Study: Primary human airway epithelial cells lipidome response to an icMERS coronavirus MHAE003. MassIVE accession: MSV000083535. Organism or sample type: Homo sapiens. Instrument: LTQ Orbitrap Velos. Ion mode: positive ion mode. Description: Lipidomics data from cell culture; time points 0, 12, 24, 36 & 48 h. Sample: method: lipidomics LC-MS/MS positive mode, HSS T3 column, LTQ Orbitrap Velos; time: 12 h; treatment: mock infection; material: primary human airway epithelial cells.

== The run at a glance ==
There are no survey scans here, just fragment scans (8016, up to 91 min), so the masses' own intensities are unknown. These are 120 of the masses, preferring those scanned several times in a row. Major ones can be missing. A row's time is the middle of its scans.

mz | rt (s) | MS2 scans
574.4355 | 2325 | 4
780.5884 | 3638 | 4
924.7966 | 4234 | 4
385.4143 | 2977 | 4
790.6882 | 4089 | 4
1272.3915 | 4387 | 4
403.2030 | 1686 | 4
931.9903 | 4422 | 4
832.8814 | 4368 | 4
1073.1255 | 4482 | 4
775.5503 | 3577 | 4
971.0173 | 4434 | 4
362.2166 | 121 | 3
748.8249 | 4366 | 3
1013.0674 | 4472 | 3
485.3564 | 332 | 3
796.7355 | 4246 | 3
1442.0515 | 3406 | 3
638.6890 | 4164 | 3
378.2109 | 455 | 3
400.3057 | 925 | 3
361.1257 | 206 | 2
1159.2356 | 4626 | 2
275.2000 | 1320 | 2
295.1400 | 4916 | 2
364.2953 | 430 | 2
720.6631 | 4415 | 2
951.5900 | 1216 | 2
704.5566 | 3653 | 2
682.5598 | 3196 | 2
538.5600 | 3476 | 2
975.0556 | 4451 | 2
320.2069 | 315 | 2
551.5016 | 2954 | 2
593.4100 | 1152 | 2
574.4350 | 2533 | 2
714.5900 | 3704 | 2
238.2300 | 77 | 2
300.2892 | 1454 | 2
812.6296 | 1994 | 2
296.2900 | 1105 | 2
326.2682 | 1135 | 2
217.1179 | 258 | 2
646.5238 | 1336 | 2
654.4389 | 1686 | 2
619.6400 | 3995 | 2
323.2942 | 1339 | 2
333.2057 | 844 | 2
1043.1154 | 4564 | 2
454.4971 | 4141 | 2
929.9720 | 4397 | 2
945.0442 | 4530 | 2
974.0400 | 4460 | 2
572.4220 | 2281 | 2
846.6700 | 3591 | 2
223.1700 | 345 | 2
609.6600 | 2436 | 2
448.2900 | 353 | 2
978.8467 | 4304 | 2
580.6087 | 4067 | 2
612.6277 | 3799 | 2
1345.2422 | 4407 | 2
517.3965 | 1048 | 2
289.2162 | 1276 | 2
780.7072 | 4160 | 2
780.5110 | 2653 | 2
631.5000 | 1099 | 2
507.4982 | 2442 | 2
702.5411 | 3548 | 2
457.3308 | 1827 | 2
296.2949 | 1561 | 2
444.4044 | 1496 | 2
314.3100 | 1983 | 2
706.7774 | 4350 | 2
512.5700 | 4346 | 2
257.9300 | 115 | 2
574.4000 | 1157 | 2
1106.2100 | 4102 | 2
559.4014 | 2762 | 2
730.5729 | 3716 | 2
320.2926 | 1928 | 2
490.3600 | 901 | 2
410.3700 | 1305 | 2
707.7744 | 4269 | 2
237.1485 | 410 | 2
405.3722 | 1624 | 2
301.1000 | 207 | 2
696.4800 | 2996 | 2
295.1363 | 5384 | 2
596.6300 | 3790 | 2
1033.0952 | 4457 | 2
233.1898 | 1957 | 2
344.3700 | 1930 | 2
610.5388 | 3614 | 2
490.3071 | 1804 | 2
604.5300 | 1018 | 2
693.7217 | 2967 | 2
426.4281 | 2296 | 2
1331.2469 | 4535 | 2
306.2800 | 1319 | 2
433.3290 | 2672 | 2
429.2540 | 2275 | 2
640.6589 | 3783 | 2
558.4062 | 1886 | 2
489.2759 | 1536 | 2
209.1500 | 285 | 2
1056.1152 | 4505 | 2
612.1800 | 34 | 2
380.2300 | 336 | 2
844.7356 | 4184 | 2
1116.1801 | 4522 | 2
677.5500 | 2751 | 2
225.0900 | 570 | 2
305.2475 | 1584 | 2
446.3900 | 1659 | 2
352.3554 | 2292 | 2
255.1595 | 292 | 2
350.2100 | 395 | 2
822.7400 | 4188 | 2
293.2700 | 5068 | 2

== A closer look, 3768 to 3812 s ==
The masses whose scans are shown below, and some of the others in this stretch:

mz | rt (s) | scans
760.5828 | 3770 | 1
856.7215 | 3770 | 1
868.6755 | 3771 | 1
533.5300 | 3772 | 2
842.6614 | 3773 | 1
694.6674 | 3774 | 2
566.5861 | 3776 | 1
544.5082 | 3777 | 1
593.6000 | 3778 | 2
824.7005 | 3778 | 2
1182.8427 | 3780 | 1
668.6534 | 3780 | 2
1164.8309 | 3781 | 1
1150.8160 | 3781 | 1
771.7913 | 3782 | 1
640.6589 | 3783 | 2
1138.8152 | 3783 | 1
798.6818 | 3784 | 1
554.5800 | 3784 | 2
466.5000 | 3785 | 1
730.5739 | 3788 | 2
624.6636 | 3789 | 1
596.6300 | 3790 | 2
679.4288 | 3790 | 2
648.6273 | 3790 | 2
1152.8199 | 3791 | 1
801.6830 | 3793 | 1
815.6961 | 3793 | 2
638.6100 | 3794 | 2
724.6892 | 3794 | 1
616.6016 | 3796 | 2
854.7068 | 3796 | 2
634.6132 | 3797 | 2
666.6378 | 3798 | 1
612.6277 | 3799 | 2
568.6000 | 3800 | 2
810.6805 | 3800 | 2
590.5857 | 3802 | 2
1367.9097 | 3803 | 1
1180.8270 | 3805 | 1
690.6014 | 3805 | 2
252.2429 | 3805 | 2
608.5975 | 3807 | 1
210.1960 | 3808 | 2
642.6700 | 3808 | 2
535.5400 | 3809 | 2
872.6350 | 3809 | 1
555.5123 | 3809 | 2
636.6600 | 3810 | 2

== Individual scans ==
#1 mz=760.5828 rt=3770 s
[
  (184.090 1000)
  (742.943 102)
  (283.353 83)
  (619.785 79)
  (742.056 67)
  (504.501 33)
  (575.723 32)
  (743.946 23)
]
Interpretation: Tentative composition C42H83NO8P+. A better scan would help confirm this. Some main peaks are unassigned, so the spectrum may be mixed.

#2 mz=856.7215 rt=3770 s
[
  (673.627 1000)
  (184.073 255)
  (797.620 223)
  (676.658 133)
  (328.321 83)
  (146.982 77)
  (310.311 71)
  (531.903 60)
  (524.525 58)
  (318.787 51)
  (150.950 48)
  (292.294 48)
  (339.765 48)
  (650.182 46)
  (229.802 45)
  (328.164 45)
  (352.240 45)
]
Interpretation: Tentative composition C49H99N3O6P+. Another ion of the same compound would help confirm this. Estimated probability 0.53.
Peak formulas, by exact mass:
  m/z 328.321 C20H42NO2+
  m/z 310.311 C20H40NO+
  m/z 184.073 C5H15NO4P+

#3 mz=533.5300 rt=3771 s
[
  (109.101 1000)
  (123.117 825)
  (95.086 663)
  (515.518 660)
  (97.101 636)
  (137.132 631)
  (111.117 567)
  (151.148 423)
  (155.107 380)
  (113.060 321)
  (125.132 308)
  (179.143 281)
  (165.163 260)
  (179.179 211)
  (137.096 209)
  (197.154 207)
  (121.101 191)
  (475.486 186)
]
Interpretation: Ion C36H69O2+, likely [M+H]+ of C36H68O2; structure open. Estimated probability 0.87.
Peak formulas, by exact mass:
  m/z 515.518 C36H67O+ (loss of H2O)
  m/z 475.486 C33H63O+ (loss of C3H6O)
  m/z 197.154 C12H21O2+
  m/z 179.179 C13H23+
  m/z 179.143 C12H19O+
  m/z 165.163 C12H21+
  m/z 155.107 C9H15O2+
  m/z 151.148 C11H19+
  m/z 137.132 C10H17+
  m/z 137.096 C9H13O+
  m/z 125.132 C9H17+
  m/z 123.117 C9H15+
  m/z 121.101 C9H13+
  m/z 113.060 C6H9O2+
  m/z 111.117 C8H15+
  m/z 109.101 C8H13+
  m/z 97.101 C7H13+
  m/z 95.086 C7H11+

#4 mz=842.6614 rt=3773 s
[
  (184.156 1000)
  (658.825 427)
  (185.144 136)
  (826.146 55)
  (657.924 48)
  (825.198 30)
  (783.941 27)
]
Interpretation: Tentative composition C48H93NO8P+. Some main peaks are unassigned, so the spectrum may be mixed.

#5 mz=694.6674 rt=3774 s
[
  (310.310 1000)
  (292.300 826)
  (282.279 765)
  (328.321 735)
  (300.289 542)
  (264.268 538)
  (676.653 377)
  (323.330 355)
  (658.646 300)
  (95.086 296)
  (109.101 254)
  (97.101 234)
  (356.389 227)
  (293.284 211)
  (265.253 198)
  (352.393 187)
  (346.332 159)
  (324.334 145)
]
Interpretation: Ion C44H88NO4+, likely [M+H]+ of C44H87NO4; structure open. Estimated probability 0.71.
Peak formulas, by exact mass:
  m/z 658.646 C44H84NO2+ (loss of 2 H2O)
  m/z 356.389 C23H50NO+
  m/z 352.393 C24H50N+
  m/z 346.332 C20H44NO3+
  m/z 328.321 C20H42NO2+
  m/z 323.330 C22H43O+
  m/z 310.310 C20H40NO+
  m/z 300.289 C18H38NO2+
  m/z 293.284 C20H37O+
  m/z 292.300 C20H38N+
  m/z 282.279 C18H36NO+
  m/z 265.253 C18H33O+
  m/z 264.268 C18H34N+
  m/z 109.101 C8H13+
  m/z 97.101 C7H13+
  m/z 95.086 C7H11+

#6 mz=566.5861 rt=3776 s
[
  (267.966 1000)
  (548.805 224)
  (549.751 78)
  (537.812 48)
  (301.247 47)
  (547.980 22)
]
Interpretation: Tentative composition C37H76NO2+.

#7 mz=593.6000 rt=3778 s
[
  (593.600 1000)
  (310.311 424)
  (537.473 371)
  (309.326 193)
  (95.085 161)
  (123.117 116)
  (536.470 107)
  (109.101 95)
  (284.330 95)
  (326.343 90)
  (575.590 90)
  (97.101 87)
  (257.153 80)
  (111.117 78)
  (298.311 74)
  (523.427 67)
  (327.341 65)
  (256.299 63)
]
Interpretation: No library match. No confident formula. Mass differences fit H2O to 575.590. Low-mass fragments fit 123.117 C9H15+, 111.117 C8H15+, 109.101 C8H13+, 97.101 C7H13+, 95.085 C7H11+.

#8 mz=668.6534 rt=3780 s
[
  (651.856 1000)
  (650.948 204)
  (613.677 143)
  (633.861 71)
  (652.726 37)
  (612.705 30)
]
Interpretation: Ion formula C42H86NO4+; adduct and structure open. A better scan would help confirm this. Some main peaks are unassigned, so the spectrum may be mixed.

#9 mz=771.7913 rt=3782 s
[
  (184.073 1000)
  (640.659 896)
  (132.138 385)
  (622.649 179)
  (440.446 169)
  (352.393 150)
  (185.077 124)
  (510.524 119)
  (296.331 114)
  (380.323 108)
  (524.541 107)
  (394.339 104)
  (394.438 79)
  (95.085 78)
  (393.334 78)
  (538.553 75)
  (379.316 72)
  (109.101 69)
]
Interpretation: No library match. No confident formula. Low-mass fragments fit 132.138 C7H18NO+, 109.101 C8H13+, 95.085 C7H11+.

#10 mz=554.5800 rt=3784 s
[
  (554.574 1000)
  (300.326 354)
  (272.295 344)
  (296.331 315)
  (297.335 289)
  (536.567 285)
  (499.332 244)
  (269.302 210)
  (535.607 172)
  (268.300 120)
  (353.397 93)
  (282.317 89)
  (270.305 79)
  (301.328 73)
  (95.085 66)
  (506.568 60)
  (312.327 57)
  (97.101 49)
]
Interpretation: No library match. No confident formula. Low-mass fragments fit 97.101 C7H13+, 95.085 C7H11+.

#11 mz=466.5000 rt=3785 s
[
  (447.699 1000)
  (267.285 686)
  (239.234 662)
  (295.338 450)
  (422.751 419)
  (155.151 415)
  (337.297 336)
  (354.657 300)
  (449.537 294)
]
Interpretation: Tentative composition C31H64NO+. A better scan would help confirm this.

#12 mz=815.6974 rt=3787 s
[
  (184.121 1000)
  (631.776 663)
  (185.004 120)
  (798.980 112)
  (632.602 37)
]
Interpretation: Tentative composition C47H96N2O6P+. A better scan would help confirm this. Estimated probability 0.68.

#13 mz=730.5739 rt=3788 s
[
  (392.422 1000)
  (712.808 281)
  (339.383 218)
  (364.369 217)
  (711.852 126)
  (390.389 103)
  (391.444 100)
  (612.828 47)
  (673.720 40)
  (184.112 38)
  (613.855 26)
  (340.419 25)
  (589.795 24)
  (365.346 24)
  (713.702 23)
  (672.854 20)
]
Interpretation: Ion formula C41H81NO7P+; adduct and structure open. Estimated probability 0.97. Class: Glycerophospholipids. A better scan would help confirm this.
Peak formulas, by exact mass:
  m/z 392.422 C27H54N+

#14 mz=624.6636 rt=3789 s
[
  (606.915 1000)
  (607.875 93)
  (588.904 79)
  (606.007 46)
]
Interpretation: Likely inorganic or metal-containing ion. A better scan would help confirm this. Estimated probability 0.77.

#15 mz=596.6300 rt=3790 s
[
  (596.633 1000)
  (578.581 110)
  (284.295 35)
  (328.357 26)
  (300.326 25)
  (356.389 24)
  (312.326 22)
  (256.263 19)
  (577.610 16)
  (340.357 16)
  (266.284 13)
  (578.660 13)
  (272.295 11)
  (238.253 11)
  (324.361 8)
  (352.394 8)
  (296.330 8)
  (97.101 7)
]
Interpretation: Likely inorganic or metal-containing ion. A better scan would help confirm this. Estimated probability 0.74.

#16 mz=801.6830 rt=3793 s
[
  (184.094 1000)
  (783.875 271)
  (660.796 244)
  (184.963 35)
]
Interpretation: Tentative composition C46H94N2O6P+.

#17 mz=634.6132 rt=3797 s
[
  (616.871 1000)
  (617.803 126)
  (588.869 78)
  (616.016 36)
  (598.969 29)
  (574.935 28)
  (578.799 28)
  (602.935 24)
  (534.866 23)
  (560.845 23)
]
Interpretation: Tentative composition C41H80NO3+. A better scan would help confirm this.

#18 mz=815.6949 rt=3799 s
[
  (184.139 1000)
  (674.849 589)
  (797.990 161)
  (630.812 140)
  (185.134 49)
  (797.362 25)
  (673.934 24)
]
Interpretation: Tentative composition C47H96N2O6P+. A better scan would help confirm this.

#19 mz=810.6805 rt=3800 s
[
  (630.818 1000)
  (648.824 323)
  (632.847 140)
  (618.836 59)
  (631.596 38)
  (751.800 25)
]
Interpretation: Ion formula C48H92NO8+; adduct and structure open. A better scan would help confirm this. Some main peaks are unassigned, so the spectrum may be mixed.

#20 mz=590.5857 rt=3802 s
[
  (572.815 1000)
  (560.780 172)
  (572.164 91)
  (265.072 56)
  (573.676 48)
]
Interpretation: Ion formula C39H76NO2+; adduct and structure open. A better scan would help confirm this. Some main peaks are unassigned, so the spectrum may be mixed.

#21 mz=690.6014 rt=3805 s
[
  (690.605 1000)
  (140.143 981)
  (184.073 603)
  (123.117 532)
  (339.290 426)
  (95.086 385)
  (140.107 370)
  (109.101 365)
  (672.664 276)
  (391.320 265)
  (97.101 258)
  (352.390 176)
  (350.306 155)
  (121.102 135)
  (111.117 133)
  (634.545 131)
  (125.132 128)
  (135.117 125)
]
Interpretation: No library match. No confident formula. Low-mass fragments fit 140.143 C9H18N+, 135.117 C10H15+, 125.132 C9H17+, 123.117 C9H15+, 121.102 C9H13+, 111.117 C8H15+, 109.101 C8H13+, 97.101 C7H13+, 95.086 C7H11+.

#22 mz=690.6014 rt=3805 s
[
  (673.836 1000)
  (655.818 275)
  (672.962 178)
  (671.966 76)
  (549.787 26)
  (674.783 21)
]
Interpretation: Ion formula C43H80NO5+; adduct and structure open. A better scan would help confirm this. Some main peaks are unassigned, so the spectrum may be mixed.

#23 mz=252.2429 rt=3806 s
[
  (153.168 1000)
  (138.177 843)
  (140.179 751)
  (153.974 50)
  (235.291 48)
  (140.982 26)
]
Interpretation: Ion formula C15H30N3+; adduct and structure open. A better scan would help confirm this. Some main peaks are unassigned, so the spectrum may be mixed.

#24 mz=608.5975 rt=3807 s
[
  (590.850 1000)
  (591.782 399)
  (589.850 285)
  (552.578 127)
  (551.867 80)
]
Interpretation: Ion formula C39H78NO3+; adduct and structure open. A better scan would help confirm this.

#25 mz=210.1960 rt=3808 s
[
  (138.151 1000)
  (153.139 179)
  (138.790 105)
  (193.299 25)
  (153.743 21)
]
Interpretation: Ion formula C12H24N3+; adduct and structure open. A better scan would help confirm this. Some main peaks are unassigned, so the spectrum may be mixed.

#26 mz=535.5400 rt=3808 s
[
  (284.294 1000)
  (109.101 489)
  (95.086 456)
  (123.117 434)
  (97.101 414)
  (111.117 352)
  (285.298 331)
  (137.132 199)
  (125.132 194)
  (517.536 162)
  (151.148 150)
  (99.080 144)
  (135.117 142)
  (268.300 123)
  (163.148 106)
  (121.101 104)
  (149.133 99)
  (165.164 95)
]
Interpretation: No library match. No confident formula. Low-mass fragments fit 165.164 C12H21+, 163.148 C12H19+, 151.148 C11H19+, 149.133 C11H17+, 137.132 C10H17+, 135.117 C10H15+, 125.132 C9H17+, 123.117 C9H15+, 121.101 C9H13+, 111.117 C8H15+, 109.101 C8H13+, 97.101 C7H13+, 95.086 C7H11+.

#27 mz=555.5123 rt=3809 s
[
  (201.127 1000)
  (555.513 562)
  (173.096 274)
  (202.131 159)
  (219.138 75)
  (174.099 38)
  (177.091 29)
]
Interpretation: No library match. Ranked ion formulas (unconfirmed): C38H67O2+, score 0.75. If C38H67O2+: assigned ions: 219.138 C14H19O2+, 201.127 C14H17O+, 173.096 C12H13O+.

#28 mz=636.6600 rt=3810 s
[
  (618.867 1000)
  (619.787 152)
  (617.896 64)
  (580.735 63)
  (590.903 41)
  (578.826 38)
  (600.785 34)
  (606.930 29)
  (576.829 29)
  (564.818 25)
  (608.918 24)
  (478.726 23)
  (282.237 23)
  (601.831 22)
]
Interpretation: Tentative composition C42H86NO2+. A better scan would help confirm this.

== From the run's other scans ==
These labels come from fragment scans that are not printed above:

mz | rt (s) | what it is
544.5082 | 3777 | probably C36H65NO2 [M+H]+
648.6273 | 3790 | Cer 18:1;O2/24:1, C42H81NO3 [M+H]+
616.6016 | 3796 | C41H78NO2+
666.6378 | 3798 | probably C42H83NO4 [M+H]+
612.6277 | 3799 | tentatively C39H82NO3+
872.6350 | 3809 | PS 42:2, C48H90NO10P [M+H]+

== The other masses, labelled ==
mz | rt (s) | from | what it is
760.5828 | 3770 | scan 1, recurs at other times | tentatively C42H83NO8P+ (the spectrum may be mixed) (perhaps background, or a peak's tail)
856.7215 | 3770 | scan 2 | tentatively C49H99N3O6P+
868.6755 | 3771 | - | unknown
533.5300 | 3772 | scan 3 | probably C36H68O2 [M+H]+
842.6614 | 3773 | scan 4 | tentatively C48H93NO8P+ (the spectrum may be mixed)
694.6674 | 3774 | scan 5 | probably C44H87NO4 [M+H]+
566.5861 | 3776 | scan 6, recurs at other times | tentatively C37H76NO2+ (perhaps background, or a peak's tail)
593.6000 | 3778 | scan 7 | unknown
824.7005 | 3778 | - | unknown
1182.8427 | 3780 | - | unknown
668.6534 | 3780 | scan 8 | probably C42H86NO4+ (the spectrum may be mixed)
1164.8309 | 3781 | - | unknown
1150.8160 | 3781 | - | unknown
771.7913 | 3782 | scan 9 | unknown
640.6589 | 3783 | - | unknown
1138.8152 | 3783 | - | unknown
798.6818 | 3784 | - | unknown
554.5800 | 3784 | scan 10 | unknown
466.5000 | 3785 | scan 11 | tentatively C31H64NO+
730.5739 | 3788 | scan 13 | probably C41H81NO7P+
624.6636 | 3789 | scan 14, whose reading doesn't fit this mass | unknown
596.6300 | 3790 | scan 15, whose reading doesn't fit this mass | unknown
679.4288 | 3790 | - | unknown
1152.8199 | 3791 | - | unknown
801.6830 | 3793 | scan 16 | tentatively C46H94N2O6P+
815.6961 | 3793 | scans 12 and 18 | tentatively C47H96N2O6P+
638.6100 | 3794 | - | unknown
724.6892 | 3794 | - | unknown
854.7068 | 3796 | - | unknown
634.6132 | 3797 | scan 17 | tentatively C41H80NO3+
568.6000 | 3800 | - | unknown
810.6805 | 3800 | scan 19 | probably C48H92NO8+ (the spectrum may be mixed)
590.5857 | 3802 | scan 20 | probably C39H76NO2+ (the spectrum may be mixed)
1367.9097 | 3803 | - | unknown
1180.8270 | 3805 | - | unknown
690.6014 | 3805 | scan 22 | probably C43H80NO5+ (the spectrum may be mixed)
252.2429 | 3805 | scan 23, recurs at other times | probably C15H30N3+ (the spectrum may be mixed) (perhaps background, or a peak's tail)
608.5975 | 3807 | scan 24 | probably C39H78NO3+
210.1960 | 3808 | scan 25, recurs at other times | probably C12H24N3+ (the spectrum may be mixed) (perhaps background, or a peak's tail)
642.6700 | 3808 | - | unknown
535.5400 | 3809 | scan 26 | unknown
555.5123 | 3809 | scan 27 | unknown
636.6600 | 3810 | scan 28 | tentatively C42H86NO2+